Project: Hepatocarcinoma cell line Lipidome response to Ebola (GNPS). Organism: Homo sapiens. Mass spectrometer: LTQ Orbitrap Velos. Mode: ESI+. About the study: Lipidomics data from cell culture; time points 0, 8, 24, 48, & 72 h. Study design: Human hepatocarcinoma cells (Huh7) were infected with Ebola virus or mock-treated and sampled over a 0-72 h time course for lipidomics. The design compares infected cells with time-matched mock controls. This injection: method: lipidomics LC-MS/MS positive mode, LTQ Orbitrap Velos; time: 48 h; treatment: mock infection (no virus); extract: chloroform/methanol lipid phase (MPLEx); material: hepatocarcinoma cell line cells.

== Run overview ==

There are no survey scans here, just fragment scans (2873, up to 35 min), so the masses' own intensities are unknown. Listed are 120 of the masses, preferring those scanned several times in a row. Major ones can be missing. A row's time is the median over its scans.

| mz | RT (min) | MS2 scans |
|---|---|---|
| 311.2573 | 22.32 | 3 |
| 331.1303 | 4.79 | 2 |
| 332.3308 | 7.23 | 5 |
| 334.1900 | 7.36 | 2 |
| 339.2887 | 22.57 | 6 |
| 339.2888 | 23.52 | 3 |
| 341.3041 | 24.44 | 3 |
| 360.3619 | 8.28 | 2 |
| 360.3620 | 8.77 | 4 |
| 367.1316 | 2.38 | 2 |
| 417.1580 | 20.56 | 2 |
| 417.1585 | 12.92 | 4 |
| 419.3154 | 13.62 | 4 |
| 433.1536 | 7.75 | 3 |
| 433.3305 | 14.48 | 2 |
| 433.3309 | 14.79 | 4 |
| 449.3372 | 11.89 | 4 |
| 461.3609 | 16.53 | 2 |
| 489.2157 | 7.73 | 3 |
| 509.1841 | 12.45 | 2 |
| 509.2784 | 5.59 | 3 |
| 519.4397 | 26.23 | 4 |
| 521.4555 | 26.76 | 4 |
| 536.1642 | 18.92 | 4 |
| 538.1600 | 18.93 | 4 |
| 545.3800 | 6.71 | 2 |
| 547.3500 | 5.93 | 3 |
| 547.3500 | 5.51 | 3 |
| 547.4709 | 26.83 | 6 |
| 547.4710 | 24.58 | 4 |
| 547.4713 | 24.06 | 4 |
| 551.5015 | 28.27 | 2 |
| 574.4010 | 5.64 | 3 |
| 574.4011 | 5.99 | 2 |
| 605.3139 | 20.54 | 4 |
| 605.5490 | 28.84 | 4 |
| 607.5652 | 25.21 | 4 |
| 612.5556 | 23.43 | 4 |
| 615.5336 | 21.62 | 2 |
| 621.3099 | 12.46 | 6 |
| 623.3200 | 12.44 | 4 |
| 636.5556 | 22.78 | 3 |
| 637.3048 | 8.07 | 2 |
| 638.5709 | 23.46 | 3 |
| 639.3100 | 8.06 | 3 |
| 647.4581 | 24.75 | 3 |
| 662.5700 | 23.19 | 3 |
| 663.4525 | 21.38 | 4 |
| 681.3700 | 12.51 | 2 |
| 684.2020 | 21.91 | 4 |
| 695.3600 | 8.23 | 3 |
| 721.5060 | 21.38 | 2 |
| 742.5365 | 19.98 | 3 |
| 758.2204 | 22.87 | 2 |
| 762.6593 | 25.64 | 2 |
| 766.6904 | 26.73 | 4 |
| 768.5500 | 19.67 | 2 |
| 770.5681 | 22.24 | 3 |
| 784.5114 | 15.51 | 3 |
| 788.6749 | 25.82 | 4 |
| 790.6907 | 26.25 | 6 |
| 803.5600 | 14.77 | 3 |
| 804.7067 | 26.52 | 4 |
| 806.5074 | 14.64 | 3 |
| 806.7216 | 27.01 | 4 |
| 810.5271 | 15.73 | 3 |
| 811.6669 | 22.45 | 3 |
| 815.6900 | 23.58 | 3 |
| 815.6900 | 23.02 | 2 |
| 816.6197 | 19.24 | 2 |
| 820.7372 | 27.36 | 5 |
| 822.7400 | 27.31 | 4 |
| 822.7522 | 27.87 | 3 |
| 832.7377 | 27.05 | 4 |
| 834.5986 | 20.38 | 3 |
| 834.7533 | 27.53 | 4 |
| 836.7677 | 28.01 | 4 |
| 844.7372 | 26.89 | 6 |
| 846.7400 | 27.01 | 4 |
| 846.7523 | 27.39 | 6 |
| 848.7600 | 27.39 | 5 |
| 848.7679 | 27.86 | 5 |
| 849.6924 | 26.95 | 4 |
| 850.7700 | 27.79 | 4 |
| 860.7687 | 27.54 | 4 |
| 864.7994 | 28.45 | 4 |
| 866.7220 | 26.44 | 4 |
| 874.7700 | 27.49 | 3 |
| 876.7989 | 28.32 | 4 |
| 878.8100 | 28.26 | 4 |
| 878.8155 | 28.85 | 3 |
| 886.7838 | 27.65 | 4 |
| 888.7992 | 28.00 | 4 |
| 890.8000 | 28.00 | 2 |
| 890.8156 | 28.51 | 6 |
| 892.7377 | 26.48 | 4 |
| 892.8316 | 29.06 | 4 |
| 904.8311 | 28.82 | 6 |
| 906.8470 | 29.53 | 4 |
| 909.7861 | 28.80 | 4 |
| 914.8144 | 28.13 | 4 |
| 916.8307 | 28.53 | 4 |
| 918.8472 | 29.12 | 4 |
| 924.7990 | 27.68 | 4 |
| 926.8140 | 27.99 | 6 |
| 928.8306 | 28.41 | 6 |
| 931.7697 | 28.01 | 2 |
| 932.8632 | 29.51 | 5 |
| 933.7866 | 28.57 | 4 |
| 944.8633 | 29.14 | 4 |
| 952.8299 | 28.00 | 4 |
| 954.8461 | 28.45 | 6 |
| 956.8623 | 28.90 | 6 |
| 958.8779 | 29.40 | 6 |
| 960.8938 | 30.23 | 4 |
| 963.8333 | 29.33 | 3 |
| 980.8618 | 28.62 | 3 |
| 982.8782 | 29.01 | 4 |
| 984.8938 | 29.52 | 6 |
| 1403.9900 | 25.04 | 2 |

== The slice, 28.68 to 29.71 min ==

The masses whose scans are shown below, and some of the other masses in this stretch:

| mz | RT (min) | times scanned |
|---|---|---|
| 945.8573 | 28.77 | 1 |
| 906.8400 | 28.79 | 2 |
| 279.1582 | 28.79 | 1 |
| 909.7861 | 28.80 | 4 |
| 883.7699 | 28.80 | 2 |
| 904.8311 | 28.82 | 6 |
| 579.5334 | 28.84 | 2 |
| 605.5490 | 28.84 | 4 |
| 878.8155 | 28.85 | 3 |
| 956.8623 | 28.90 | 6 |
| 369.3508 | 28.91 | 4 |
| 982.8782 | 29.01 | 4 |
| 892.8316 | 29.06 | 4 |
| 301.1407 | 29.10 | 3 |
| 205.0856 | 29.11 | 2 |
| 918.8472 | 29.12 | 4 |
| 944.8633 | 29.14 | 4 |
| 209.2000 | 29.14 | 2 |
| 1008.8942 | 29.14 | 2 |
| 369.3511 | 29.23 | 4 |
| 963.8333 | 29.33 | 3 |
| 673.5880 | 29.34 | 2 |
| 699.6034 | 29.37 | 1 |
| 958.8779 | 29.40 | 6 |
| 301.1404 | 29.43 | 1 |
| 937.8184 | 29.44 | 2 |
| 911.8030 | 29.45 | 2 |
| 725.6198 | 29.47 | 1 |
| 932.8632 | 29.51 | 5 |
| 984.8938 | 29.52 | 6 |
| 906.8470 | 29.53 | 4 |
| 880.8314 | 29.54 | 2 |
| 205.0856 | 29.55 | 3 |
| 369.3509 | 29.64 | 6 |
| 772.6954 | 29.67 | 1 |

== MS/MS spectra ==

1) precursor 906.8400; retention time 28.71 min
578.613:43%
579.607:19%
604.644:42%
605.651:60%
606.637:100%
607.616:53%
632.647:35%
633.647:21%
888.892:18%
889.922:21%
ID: Ion formula probably C57H110NO6+. What was isolated is the M+2 isotope of that ion.

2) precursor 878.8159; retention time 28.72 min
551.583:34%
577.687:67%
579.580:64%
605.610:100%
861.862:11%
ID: Ion formula probably C55H108NO6+.

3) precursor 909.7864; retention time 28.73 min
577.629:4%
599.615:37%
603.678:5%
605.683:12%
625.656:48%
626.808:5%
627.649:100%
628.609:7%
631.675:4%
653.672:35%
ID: The ion is C57H106NaO6+. A better scan would help confirm this.

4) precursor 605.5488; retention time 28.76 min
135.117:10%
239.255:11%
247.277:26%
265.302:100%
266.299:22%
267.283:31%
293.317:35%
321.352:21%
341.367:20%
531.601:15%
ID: Ion formula probably C39H73O4+. Much of the strong signal is not assigned to this ion.

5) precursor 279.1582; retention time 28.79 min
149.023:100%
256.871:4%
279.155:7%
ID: Likely formula C16H22O4 ([M+H]+, ion C16H23O4+). Estimated probability 0.78. Likely class: Benzene and substituted derivatives.
Peak formulas, by exact mass: 149.023 C8H5O3+
Possible structures for C16H22O4 [M+H]+ (probability): Diisobutyl phthalate, CC(C)COC(=O)c1ccccc1C(=O)OCC(C)C: 0.27 | Dibutyl phthalate, CCCCOC(=O)c1ccccc1C(=O)OCCCC: 0.07 | Octyl hydrogen phthalate, CCCCCCCCOC(=O)c1ccccc1C(=O)O: 0.06 | not listed: 0.60

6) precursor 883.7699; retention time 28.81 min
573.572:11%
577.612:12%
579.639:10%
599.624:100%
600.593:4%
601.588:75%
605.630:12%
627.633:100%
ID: The ion is C55H104NaO6+. A better scan would help confirm this.

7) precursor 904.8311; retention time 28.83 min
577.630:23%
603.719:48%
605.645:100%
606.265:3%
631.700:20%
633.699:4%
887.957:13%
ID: The ion is C57H110NO6+. Estimated probability 0.90. Likely class: Glycerolipids. A better scan would help confirm this.
Peak formulas, by exact mass: 577.630 C40H81O+

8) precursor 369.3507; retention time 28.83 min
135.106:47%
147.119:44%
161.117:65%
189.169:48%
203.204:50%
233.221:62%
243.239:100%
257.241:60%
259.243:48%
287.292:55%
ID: The ion is C27H45+. A better scan would help confirm this. Much of the strong signal is not assigned to this ion.

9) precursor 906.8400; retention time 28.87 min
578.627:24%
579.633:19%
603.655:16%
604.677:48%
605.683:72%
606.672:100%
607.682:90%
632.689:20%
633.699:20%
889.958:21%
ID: Ion formula probably C57H110NO6+. What was isolated is the M+2 isotope of that ion.

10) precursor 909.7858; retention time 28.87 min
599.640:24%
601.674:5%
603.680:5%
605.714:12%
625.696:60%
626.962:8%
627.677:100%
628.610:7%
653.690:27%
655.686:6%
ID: The ion is C57H106NaO6+. A better scan would help confirm this.

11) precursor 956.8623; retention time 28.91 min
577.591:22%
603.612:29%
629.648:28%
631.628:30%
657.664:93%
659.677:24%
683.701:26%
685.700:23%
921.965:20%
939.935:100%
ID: Ion formula probably C61H114NO6+.

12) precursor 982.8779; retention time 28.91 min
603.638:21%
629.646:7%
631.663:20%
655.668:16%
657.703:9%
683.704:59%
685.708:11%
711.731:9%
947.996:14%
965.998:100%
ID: Ion formula probably C63H116NO6+. A better scan would help confirm this.

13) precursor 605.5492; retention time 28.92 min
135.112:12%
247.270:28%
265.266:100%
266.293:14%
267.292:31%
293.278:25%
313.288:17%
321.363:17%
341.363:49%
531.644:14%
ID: Ion formula probably C39H73O4+.

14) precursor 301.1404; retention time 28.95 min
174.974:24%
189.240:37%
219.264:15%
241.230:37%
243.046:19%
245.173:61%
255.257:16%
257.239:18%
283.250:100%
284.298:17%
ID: The ion is C16H22NaO4+. Another ion of the same compound would help confirm this. Much of the strong signal is not assigned to this ion.

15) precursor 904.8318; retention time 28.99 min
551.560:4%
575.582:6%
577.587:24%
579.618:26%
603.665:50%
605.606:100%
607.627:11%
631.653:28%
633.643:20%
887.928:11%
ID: The ion is C57H110NO6+. A better scan would help confirm this.

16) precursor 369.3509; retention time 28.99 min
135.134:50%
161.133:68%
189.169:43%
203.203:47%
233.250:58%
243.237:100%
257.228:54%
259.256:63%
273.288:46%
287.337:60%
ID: Ion formula probably C27H45+. A better scan would help confirm this. Much of the strong signal is not assigned to this ion.

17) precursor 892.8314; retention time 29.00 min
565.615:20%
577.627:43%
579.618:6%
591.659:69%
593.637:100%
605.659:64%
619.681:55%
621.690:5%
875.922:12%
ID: Ion formula probably C56H110NO6+.

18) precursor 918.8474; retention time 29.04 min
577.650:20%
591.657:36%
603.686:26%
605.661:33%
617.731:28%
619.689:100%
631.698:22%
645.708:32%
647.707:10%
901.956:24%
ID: The ion is C58H112NO6+. A better scan would help confirm this.

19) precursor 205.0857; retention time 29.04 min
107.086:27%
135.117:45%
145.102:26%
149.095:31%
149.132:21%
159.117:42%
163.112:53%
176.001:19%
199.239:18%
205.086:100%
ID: The ion is C12H13O3+. A better scan would help confirm this.

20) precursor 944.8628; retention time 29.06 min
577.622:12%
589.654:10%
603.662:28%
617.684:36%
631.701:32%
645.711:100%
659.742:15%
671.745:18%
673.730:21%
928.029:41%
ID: Ion formula probably C60H114NO6+.

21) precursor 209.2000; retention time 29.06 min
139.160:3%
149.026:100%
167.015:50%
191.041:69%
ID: Likely siloxane background ion. A better scan would help confirm this. Estimated probability 0.79.

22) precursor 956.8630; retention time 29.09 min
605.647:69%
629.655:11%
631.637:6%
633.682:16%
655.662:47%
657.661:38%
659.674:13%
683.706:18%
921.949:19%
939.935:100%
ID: Ion formula probably C61H114NO6+.

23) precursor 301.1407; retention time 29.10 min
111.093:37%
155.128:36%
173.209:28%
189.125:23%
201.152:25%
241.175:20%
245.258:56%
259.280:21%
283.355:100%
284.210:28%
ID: The ion is C16H22NaO4+. Another ion of the same compound would help confirm this. Much of the strong signal is not assigned to this ion.

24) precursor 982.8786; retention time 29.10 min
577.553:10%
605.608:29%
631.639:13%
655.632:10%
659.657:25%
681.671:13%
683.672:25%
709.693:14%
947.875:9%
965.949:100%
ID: Ion formula probably C63H116NO6+.

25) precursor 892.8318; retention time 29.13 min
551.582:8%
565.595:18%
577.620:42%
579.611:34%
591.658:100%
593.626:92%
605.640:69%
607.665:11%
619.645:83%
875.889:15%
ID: Ion formula probably C56H110NO6+. A better scan would help confirm this.

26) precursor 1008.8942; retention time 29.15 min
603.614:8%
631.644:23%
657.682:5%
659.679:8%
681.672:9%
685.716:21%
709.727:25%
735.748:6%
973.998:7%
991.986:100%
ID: Ion formula probably C65H118NO6+. Much of the strong signal is not assigned to this ion.

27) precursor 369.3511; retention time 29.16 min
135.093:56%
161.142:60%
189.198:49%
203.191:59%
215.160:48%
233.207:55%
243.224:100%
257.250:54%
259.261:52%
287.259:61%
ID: Ion formula probably C27H45+. A better scan would help confirm this. Much of the strong signal is not assigned to this ion.

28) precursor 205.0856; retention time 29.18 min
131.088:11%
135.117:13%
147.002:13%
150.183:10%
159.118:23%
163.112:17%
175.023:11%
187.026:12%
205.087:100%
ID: Ion formula probably C12H13O3+. A better scan would help confirm this.

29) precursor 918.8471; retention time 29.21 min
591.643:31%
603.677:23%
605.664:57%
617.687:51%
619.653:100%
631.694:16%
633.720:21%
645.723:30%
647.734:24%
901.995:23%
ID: Ion formula probably C58H112NO6+.

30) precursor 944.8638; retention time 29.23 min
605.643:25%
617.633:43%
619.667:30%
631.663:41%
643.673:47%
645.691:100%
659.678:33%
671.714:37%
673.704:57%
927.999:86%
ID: Ion formula probably C60H114NO6+.

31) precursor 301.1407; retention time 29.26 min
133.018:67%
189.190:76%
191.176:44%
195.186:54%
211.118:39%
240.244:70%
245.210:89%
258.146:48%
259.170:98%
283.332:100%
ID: Ion formula probably C16H22NaO4+. A better scan would help confirm this. Much of the strong signal is not assigned to this ion.

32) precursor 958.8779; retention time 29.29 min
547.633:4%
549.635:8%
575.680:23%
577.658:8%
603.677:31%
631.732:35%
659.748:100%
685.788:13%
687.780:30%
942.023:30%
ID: Ion formula probably C61H116NO6+.

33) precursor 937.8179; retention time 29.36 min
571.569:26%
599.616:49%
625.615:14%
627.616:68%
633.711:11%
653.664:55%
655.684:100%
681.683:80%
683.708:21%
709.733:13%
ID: The ion is C59H110NaO6+. A better scan would help confirm this.

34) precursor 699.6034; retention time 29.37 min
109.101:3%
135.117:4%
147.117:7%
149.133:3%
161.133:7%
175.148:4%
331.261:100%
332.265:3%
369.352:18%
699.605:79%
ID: Likely the lipid CE 20:2 (C47H80O2, [M+Na]+). Estimated probability 0.71.
Peak formulas, by exact mass: 135.117 C10H15+ | 147.117 C11H15+ | 161.133 C12H17+ | 331.261 C20H36NaO2+ | 369.352 C27H45+ | 699.605 precursor

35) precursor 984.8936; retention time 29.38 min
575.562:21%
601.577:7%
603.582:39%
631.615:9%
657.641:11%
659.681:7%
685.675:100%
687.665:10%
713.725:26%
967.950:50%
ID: The ion is C63H118NO6+. Estimated probability 0.98. Likely class: Glycerolipids. A better scan would help confirm this.
Peak formulas, by exact mass: 601.577 C37H77O5+ | 657.641 C41H85O5+ | 685.675 C46H87NO2+• | 687.665 C46H87O3+

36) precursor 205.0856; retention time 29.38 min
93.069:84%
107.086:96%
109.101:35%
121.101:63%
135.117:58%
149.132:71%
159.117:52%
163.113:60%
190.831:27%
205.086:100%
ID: The ion is C12H13O3+.

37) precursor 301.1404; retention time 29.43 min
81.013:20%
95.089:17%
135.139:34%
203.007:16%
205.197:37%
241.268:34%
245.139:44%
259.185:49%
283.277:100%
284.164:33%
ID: Ion formula probably C16H22NaO4+. A better scan would help confirm this. Much of the strong signal is not assigned to this ion.

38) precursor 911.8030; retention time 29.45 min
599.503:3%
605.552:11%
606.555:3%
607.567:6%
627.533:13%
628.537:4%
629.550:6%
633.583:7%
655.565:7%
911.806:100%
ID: Likely formula C57H108O6 ([M+Na]+, ion C57H108NaO6+). Estimated probability 0.73. Likely class: Glycerolipids.
Peak formulas, by exact mass: 599.503 C37H68NaO4+ | 605.552 C39H73O4+ | 607.567 C39H75O4+ | 627.533 C39H72NaO4+ | 633.583 C41H77O4+ | 655.565 C41H76NaO4+ | 911.806 precursor

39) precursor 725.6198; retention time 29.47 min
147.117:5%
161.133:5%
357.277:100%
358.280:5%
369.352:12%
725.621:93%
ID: A weak lead: CE 22:3, C49H82O2, [M+Na]+. Estimated probability 0.76.
Peak formulas, by exact mass: 147.117 C11H15+ | 161.133 C12H17+ | 357.277 C22H38NaO2+ | 369.352 C27H45+ | 725.621 precursor

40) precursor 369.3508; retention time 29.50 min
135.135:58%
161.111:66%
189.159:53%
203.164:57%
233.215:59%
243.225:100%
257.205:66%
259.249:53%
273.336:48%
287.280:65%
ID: Ion formula probably C27H45+. A better scan would help confirm this. Much of the strong signal is not assigned to this ion.

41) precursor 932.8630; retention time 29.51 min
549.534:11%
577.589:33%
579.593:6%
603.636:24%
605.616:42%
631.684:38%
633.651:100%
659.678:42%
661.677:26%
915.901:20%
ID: Ion formula probably C59H114NO6+.

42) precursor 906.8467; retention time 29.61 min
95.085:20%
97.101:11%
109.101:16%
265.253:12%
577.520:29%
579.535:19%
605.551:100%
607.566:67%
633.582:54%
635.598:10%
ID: Comes out with scan 38, and together they fit one molecule, C57H108O6, as [M+Na]+ there and [M+NH4]+ here. Lipid: TG 54:1 (C57H108O6, [M+NH4]+).
Peak formulas, by exact mass: 95.085 C7H11+ | 97.101 C7H13+ | 109.101 C8H13+ | 265.253 C18H33O+ | 577.520 C37H69O4+ | 579.535 C37H71O4+ | 605.551 C39H73O4+ | 607.566 C39H75O4+ | 633.582 C41H77O4+ | 635.598 C41H79O4+

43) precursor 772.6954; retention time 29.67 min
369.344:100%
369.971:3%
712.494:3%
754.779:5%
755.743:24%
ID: Ion formula probably C53H90NO2+. A better scan would help confirm this. Much of the strong signal is not assigned to this ion.

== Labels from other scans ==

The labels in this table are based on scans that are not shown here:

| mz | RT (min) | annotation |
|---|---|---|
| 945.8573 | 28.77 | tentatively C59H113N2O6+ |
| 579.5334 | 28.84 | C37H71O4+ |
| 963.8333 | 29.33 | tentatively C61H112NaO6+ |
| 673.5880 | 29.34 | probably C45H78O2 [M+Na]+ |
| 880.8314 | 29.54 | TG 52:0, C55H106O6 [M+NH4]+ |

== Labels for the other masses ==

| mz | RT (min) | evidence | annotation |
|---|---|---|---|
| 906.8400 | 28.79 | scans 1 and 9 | perhaps an isotope peak of C57H110NO6+ |
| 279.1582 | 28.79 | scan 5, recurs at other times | probably C16H22O4 [M+H]+ (perhaps background, or a peak's tail) |
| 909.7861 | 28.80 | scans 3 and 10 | probably C57H106NaO6+ |
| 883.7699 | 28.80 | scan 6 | probably C55H104NaO6+ |
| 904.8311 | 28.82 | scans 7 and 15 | probably C57H110NO6+ |
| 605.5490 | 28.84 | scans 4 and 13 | tentatively C39H73O4+ (the spectrum may be mixed) |
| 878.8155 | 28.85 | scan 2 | tentatively C55H108NO6+ |
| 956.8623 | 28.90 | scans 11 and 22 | tentatively C61H114NO6+ |
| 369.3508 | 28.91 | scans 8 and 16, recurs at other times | probably C27H45+ (the spectrum may be mixed) (perhaps background, or a peak's tail) |
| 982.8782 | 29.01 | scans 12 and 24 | tentatively C63H116NO6+ |
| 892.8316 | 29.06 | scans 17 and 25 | tentatively C56H110NO6+ |
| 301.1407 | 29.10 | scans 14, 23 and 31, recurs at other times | probably C16H22NaO4+ (the spectrum may be mixed) (perhaps background, or a peak's tail) |
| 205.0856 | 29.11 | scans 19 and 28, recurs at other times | probably C12H13O3+ (perhaps background, or a peak's tail) |
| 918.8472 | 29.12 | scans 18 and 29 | probably C58H112NO6+ |
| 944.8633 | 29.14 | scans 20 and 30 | tentatively C60H114NO6+ |
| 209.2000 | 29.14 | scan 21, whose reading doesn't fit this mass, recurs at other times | unlabelled (perhaps background, or a peak's tail) |
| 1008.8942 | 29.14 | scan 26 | tentatively C65H118NO6+ (the spectrum may be mixed) |
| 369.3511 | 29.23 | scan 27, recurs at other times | tentatively C27H45+ (the spectrum may be mixed) (perhaps background, or a peak's tail) |
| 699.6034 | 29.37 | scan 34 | likely CE 20:2, C47H80O2 [M+Na]+ |
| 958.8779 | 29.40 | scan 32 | tentatively C61H116NO6+ |
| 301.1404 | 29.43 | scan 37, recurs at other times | tentatively C16H22NaO4+ (the spectrum may be mixed) (perhaps background, or a peak's tail) |
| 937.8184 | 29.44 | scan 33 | probably C59H110NaO6+ |
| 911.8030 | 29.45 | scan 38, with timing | probably [M+Na]+ of the molecule that gives 906.8470 (TG 54:1) |
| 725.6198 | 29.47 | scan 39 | tentatively CE 22:3, C49H82O2 [M+Na]+ |
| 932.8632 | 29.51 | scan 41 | tentatively C59H114NO6+ |
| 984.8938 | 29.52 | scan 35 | probably C63H118NO6+ |
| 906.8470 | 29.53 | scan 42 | TG 54:1, C57H108O6 [M+NH4]+ |
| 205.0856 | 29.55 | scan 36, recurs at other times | probably C12H13O3+ (perhaps background, or a peak's tail) |
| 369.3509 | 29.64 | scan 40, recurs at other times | tentatively C27H45+ (the spectrum may be mixed) (perhaps background, or a peak's tail) |
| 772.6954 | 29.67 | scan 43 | tentatively C53H90NO2+ (the spectrum may be mixed) |

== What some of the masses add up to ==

- At 29.53 min, 2 masses probably come from one molecule, TG 54:1 (C57H108O6): 906.8470 [M+NH4]+ and 911.8030 [M+Na]+.